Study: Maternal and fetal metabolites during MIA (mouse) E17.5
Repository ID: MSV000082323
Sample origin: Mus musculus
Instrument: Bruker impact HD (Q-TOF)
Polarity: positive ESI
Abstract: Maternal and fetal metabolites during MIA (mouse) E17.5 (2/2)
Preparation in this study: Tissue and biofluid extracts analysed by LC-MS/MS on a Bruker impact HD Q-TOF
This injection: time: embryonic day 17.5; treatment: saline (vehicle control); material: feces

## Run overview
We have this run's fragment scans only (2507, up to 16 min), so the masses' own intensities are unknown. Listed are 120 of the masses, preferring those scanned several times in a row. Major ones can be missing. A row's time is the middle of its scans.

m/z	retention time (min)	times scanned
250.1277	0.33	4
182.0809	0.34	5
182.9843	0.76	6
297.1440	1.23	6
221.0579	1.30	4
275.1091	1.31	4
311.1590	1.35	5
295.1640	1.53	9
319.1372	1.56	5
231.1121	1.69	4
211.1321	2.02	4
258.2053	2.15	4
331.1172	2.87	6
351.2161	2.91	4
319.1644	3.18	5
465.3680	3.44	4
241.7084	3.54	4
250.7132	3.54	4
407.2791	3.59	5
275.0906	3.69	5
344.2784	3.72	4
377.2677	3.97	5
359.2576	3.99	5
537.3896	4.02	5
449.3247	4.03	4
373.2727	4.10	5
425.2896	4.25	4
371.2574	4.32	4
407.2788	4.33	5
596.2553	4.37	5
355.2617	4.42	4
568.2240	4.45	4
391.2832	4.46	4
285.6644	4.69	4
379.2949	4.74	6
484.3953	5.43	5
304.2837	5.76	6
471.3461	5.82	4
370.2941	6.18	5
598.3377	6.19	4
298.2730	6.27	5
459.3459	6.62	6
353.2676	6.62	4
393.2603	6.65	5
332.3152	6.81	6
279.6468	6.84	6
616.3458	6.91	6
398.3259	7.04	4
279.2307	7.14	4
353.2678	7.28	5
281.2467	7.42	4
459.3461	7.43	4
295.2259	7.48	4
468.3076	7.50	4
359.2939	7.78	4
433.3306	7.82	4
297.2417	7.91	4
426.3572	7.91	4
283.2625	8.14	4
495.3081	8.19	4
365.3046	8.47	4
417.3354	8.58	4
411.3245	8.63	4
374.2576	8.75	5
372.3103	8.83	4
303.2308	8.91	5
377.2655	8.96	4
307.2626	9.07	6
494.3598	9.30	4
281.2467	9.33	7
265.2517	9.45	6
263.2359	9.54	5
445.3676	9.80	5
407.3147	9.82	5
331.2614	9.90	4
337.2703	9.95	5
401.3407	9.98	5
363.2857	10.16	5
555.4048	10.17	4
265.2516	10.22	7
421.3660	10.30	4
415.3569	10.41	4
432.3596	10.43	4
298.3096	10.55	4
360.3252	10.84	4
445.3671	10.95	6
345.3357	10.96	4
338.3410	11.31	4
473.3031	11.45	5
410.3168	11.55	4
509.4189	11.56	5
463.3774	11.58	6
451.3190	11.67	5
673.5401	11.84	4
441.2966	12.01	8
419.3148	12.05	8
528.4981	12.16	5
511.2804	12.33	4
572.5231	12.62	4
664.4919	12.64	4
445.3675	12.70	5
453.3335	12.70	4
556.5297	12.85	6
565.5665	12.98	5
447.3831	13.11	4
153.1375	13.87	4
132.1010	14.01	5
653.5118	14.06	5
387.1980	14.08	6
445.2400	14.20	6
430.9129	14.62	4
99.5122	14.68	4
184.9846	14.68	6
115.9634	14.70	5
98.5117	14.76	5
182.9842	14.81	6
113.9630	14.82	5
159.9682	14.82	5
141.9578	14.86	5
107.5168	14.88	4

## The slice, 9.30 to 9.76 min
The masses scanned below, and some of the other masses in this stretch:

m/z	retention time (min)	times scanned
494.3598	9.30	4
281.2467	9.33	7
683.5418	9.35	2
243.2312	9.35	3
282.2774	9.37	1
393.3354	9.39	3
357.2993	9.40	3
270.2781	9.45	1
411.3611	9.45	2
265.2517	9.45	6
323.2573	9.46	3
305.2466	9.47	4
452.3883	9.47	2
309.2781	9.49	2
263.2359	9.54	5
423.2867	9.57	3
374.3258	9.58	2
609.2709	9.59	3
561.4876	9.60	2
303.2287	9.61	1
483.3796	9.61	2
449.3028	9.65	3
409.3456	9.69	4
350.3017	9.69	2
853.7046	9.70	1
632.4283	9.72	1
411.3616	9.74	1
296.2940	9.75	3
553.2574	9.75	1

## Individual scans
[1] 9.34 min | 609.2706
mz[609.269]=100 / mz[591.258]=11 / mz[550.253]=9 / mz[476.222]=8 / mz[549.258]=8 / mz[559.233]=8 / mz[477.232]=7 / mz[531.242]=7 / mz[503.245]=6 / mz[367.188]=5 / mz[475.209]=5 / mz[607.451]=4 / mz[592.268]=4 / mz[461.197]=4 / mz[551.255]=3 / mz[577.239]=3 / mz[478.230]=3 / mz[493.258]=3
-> Tentative composition C35H37N4O6+.
Annotated peaks:
- 367.188 C23H27O4+
- 461.197 C29H25N4O2+ (C6H12O4 lost)
- 476.222 C32H30NO3+ (C3H7N3O3 lost)
- 478.230 C27H32N3O5+ (C8H5NO lost)
- 503.245 C34H33NO3+•
- 549.258 C34H35N3O4+•
- 550.253 C33H34N4O4+•
- 559.233 C34H31N4O4+
- 591.258 C35H35N4O5+ (H2O lost)
- 592.268 C35H36N4O5+•
- 609.269 precursor

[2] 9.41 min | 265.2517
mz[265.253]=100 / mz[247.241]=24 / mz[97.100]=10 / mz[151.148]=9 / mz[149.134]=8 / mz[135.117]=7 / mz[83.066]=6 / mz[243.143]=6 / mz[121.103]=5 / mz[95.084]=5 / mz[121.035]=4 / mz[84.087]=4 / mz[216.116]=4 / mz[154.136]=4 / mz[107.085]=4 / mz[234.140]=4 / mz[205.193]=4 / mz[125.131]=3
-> Tentatively the lipid FA 18:1 (C18H34O2, [M+H-H2O]+).

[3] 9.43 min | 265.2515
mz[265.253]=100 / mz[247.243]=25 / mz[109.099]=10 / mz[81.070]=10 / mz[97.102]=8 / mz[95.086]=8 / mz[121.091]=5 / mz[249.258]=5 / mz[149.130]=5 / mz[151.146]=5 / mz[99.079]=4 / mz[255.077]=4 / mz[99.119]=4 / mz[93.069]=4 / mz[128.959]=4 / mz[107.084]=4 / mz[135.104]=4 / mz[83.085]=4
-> The ion is C18H33O+.

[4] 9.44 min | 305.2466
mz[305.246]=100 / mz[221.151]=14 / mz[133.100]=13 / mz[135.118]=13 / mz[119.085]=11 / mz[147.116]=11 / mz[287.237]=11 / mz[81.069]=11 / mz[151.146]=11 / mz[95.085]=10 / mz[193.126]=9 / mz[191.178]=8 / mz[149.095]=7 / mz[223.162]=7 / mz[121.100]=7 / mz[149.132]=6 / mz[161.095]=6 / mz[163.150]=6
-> The ion is C20H33O2+.

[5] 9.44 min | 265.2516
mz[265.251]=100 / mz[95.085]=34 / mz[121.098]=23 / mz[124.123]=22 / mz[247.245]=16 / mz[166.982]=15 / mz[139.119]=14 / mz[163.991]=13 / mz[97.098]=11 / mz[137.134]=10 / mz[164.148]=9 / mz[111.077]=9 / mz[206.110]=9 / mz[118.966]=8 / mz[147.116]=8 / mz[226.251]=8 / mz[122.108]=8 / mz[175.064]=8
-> The ion is C18H33O+.

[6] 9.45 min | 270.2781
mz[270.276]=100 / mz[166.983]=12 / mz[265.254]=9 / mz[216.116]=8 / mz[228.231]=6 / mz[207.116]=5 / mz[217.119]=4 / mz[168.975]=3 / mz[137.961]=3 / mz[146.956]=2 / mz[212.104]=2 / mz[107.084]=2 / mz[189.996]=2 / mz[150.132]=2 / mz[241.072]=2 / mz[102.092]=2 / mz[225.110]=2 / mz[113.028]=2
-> Losses from the precursor: C3H6 to 228.231. No confident formula. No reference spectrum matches.

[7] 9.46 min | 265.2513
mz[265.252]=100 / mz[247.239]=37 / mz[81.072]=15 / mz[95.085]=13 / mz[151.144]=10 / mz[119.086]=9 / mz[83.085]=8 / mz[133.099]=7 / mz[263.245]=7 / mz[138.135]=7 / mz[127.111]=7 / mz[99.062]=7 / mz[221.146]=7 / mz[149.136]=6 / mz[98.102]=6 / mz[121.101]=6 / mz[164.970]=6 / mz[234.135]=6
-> Tentative composition C18H33O+.

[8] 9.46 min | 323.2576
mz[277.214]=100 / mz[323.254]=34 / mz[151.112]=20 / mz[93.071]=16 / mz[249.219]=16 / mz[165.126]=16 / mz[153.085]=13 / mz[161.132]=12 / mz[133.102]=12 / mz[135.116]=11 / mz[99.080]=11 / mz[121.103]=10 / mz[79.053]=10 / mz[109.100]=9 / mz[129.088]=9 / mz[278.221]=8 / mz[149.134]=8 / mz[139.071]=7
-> C20H35O3+; most likely C20H34O3 as [M+H]+. No structure assigned.
Annotated peaks:
- 79.053 C6H7+
- 99.080 C6H11O+
- 109.100 C8H13+
- 135.116 C10H15+ (C10H20O3 lost)
- 161.132 C12H17+ (C8H18O3 lost)
- 249.219 C17H29O+ (C3H6O2 lost)
- 277.214 C18H29O2+ (C2H6O lost)
- 323.254 precursor

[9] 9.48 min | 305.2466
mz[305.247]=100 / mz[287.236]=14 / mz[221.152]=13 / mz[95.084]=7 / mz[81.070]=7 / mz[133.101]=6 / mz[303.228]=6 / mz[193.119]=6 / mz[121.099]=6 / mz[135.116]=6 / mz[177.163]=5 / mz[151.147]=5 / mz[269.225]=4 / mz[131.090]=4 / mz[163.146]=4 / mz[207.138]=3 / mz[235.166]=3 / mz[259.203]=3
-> The ion is C20H33O2+.

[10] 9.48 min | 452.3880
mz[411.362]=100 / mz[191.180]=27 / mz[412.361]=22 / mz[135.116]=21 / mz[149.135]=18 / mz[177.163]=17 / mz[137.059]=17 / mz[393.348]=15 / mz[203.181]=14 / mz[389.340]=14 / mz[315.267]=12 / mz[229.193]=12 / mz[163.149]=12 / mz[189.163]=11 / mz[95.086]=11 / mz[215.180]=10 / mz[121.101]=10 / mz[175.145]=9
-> The ion is C31H50NO+. This ion alone may not settle the call.
Annotated peaks:
- 121.101 C9H13+
- 135.116 C10H15+
- 177.163 C13H21+
- 189.163 C14H21+
- 229.193 C17H25+
- 315.267 C22H35O+ (C9H15N lost)
- 411.362 C29H47O+ (C2H3N lost)

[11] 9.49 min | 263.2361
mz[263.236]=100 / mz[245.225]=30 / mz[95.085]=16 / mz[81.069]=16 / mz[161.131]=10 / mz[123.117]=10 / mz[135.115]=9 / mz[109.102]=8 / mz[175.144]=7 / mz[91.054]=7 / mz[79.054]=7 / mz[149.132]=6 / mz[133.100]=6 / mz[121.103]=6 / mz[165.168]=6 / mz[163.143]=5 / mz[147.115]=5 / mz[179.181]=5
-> The ion is C18H31O+. This scan alone may not settle the call.
Annotated peaks:
- 79.054 C6H7+ (C12H24O lost)
- 91.054 C7H7+ (C11H24O lost)
- 95.085 C7H11+ (C11H20O lost)
- 123.117 C9H15+ (C9H16O lost)
- 135.115 C10H15+ (C8H16O lost)
- 147.115 C11H15+ (C7H16O lost)
- 149.132 C11H17+ (C7H14O lost)
- 161.131 C12H17+ (C6H14O lost)
- 245.225 C18H29+ (H2O lost)
- 263.236 precursor

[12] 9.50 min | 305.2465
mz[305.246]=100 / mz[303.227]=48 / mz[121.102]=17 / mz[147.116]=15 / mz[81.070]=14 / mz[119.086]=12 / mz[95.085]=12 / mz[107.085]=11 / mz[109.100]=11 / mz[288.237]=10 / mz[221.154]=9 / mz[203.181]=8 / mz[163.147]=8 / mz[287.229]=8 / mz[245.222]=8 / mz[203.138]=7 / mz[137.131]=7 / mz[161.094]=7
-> The ion is C20H33O2+.

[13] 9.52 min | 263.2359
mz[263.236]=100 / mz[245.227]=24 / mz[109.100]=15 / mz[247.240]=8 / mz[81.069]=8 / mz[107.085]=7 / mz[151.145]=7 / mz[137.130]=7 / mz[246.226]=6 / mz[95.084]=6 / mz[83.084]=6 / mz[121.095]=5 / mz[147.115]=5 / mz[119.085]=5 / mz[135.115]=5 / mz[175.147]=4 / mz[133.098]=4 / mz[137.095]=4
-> The ion is C18H31O+. This scan alone may not settle the call.

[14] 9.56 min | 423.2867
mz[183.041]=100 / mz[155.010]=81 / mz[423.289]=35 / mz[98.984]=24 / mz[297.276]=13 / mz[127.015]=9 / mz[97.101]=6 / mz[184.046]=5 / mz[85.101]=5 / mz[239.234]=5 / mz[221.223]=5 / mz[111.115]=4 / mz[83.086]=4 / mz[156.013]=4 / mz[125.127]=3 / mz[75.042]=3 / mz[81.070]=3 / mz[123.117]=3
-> Small ions: 97.101 C7H13+. Ranked ion formulas (unconfirmed): C26H40NaO3+ 0.09. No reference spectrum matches.

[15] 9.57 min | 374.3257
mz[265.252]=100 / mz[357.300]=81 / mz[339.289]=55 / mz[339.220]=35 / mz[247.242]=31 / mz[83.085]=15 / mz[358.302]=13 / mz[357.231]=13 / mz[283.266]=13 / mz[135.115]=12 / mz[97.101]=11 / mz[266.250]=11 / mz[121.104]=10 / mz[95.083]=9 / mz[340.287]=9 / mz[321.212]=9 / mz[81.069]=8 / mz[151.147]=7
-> Lipid MG 18:1 (C21H40O4, [M+NH4]+); chains and positions are not fixed.
Annotated peaks:
- 81.069 C6H9+
- 83.085 C6H11+
- 97.101 C7H13+
- 151.147 C11H19+
- 247.242 C18H31+
- 265.252 C18H33O+
- 339.289 C21H39O3+ (H2O + NH3 lost)
- 357.300 C21H41O4+ (NH3 lost)

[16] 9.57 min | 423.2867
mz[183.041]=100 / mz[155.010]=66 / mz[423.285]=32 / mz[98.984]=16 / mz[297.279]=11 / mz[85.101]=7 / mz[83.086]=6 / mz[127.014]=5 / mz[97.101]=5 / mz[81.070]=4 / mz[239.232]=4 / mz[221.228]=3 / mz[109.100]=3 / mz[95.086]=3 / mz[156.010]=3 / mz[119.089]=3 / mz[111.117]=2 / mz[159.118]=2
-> Ranked ion formulas (unconfirmed): C21H44O6P+ 0.74; C26H40NaO3+ 0.08. The first would be C21H43O6P as [M+H]+. If C21H44O6P+: assigned ions: 183.041 C5H12O5P+, 155.010 C3H8O5P+, 127.014 C2H8O4P+, 98.984 H4O4P+, 97.101 C7H13+, 85.101 C6H13+, 83.086 C6H11+. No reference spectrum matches.

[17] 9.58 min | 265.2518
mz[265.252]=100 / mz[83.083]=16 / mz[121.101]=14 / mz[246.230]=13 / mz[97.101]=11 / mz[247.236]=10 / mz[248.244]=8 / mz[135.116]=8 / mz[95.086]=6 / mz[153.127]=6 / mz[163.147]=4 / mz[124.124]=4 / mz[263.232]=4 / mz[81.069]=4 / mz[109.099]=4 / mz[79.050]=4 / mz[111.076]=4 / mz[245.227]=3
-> The ion is C18H33O+. May be an in-source fragment.

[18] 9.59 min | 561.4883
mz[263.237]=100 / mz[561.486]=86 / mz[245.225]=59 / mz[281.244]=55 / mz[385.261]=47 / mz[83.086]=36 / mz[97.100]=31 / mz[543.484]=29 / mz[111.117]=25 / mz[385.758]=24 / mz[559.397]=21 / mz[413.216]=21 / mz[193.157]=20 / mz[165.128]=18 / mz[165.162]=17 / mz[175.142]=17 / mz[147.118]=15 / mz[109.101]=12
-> The ion is C36H65O4+. This scan alone may not settle the call.

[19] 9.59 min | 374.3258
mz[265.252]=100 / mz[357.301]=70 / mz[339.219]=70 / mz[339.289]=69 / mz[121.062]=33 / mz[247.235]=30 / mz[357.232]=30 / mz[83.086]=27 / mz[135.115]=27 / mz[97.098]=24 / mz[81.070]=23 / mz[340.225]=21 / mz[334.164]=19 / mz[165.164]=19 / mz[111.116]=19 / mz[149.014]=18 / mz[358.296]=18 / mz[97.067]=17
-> The ion is C21H44NO4+. Much of the strong signal is not assigned to this ion.

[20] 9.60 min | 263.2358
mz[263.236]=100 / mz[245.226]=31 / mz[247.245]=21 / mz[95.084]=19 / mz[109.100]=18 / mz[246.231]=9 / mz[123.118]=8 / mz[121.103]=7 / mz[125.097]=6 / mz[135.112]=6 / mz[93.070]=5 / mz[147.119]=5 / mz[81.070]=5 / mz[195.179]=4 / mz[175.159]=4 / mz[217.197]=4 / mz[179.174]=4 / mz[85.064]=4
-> Tentatively the lipid FA 18:2 (C18H32O2, [M+H-H2O]+).

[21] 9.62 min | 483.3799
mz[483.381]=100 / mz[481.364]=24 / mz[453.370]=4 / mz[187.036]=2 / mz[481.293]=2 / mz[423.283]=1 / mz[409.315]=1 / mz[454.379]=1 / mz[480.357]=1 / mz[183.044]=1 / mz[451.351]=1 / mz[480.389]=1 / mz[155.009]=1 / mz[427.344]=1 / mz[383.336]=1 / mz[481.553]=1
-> Tentative composition C30H52NaO3+. This scan alone may not settle the call.

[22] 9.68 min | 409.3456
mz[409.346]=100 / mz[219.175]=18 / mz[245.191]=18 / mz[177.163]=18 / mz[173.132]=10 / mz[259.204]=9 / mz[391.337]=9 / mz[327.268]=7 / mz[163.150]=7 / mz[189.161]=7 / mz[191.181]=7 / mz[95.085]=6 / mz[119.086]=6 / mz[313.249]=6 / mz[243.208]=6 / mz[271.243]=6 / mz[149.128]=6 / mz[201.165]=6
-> Tentative composition C29H45O+. This scan alone may not settle the call.

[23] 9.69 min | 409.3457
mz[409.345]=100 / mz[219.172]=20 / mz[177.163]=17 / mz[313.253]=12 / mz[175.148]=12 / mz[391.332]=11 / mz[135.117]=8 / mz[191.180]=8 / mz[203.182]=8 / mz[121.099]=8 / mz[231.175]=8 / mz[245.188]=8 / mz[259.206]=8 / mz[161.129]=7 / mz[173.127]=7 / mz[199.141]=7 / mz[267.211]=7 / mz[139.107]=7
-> Tentative composition C29H45O+.

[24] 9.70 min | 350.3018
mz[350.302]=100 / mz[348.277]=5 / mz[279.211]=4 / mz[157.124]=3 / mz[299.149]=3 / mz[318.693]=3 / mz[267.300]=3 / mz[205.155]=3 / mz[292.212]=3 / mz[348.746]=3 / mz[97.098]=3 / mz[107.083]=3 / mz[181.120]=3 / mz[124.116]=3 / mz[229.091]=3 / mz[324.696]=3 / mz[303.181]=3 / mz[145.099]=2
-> The ion is C20H41NNaO2+. This ion alone may not settle the call.

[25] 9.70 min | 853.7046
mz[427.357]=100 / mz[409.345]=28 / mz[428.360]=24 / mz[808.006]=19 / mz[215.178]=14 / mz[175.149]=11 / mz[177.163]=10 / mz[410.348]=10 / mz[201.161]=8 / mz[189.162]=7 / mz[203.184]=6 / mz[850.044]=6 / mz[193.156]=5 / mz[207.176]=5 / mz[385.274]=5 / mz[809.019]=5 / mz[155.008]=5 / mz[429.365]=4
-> The ion is C58H93O4+.
Annotated peaks:
- 177.163 C13H21+
- 215.178 C16H23+
- 409.345 C29H45O+
- 427.357 C29H47O2+

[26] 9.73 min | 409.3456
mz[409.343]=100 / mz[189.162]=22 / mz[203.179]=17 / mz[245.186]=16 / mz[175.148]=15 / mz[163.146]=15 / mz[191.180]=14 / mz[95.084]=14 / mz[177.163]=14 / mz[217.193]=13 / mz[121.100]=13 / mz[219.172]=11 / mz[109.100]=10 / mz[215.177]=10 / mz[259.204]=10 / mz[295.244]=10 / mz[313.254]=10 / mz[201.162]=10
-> The ion is C29H45O+.

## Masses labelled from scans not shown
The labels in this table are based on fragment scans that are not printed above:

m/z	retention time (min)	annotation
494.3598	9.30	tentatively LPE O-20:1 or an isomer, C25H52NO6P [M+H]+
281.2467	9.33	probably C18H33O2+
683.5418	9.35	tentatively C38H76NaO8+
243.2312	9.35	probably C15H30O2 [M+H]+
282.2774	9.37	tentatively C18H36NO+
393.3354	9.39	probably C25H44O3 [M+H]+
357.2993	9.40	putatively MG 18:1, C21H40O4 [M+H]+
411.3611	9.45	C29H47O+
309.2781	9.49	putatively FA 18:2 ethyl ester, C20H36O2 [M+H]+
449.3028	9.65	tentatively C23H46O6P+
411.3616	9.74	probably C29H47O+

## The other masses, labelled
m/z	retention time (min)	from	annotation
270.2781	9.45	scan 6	unknown
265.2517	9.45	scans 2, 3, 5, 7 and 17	tentatively FA 18:1, C18H34O2 [M+H-H2O]+
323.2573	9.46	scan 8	probably C20H34O3 [M+H]+
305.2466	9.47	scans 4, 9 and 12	probably C20H33O2+
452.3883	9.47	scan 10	probably C31H50NO+
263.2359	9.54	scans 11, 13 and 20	tentatively FA 18:2, C18H32O2 [M+H-H2O]+
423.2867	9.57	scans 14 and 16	unknown
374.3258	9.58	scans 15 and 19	MG 18:1, C21H40O4 [M+NH4]+
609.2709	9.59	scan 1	tentatively C35H37N4O6+
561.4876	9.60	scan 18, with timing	probably [2M+H]+ of the molecule that gives 263.2359 (tentatively FA 18:2)
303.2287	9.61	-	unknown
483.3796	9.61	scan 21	tentatively C30H52NaO3+
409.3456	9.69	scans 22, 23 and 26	tentatively C29H45O+
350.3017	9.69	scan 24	probably C20H41NNaO2+
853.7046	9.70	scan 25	C58H93O4+
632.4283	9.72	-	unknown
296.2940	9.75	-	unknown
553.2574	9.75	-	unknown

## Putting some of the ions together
- At 9.54 min, 2 masses probably come from one molecule, tentatively FA 18:2 (C18H32O2): 263.2359 [M+H-H2O]+ and 561.4876 [2M+H]+.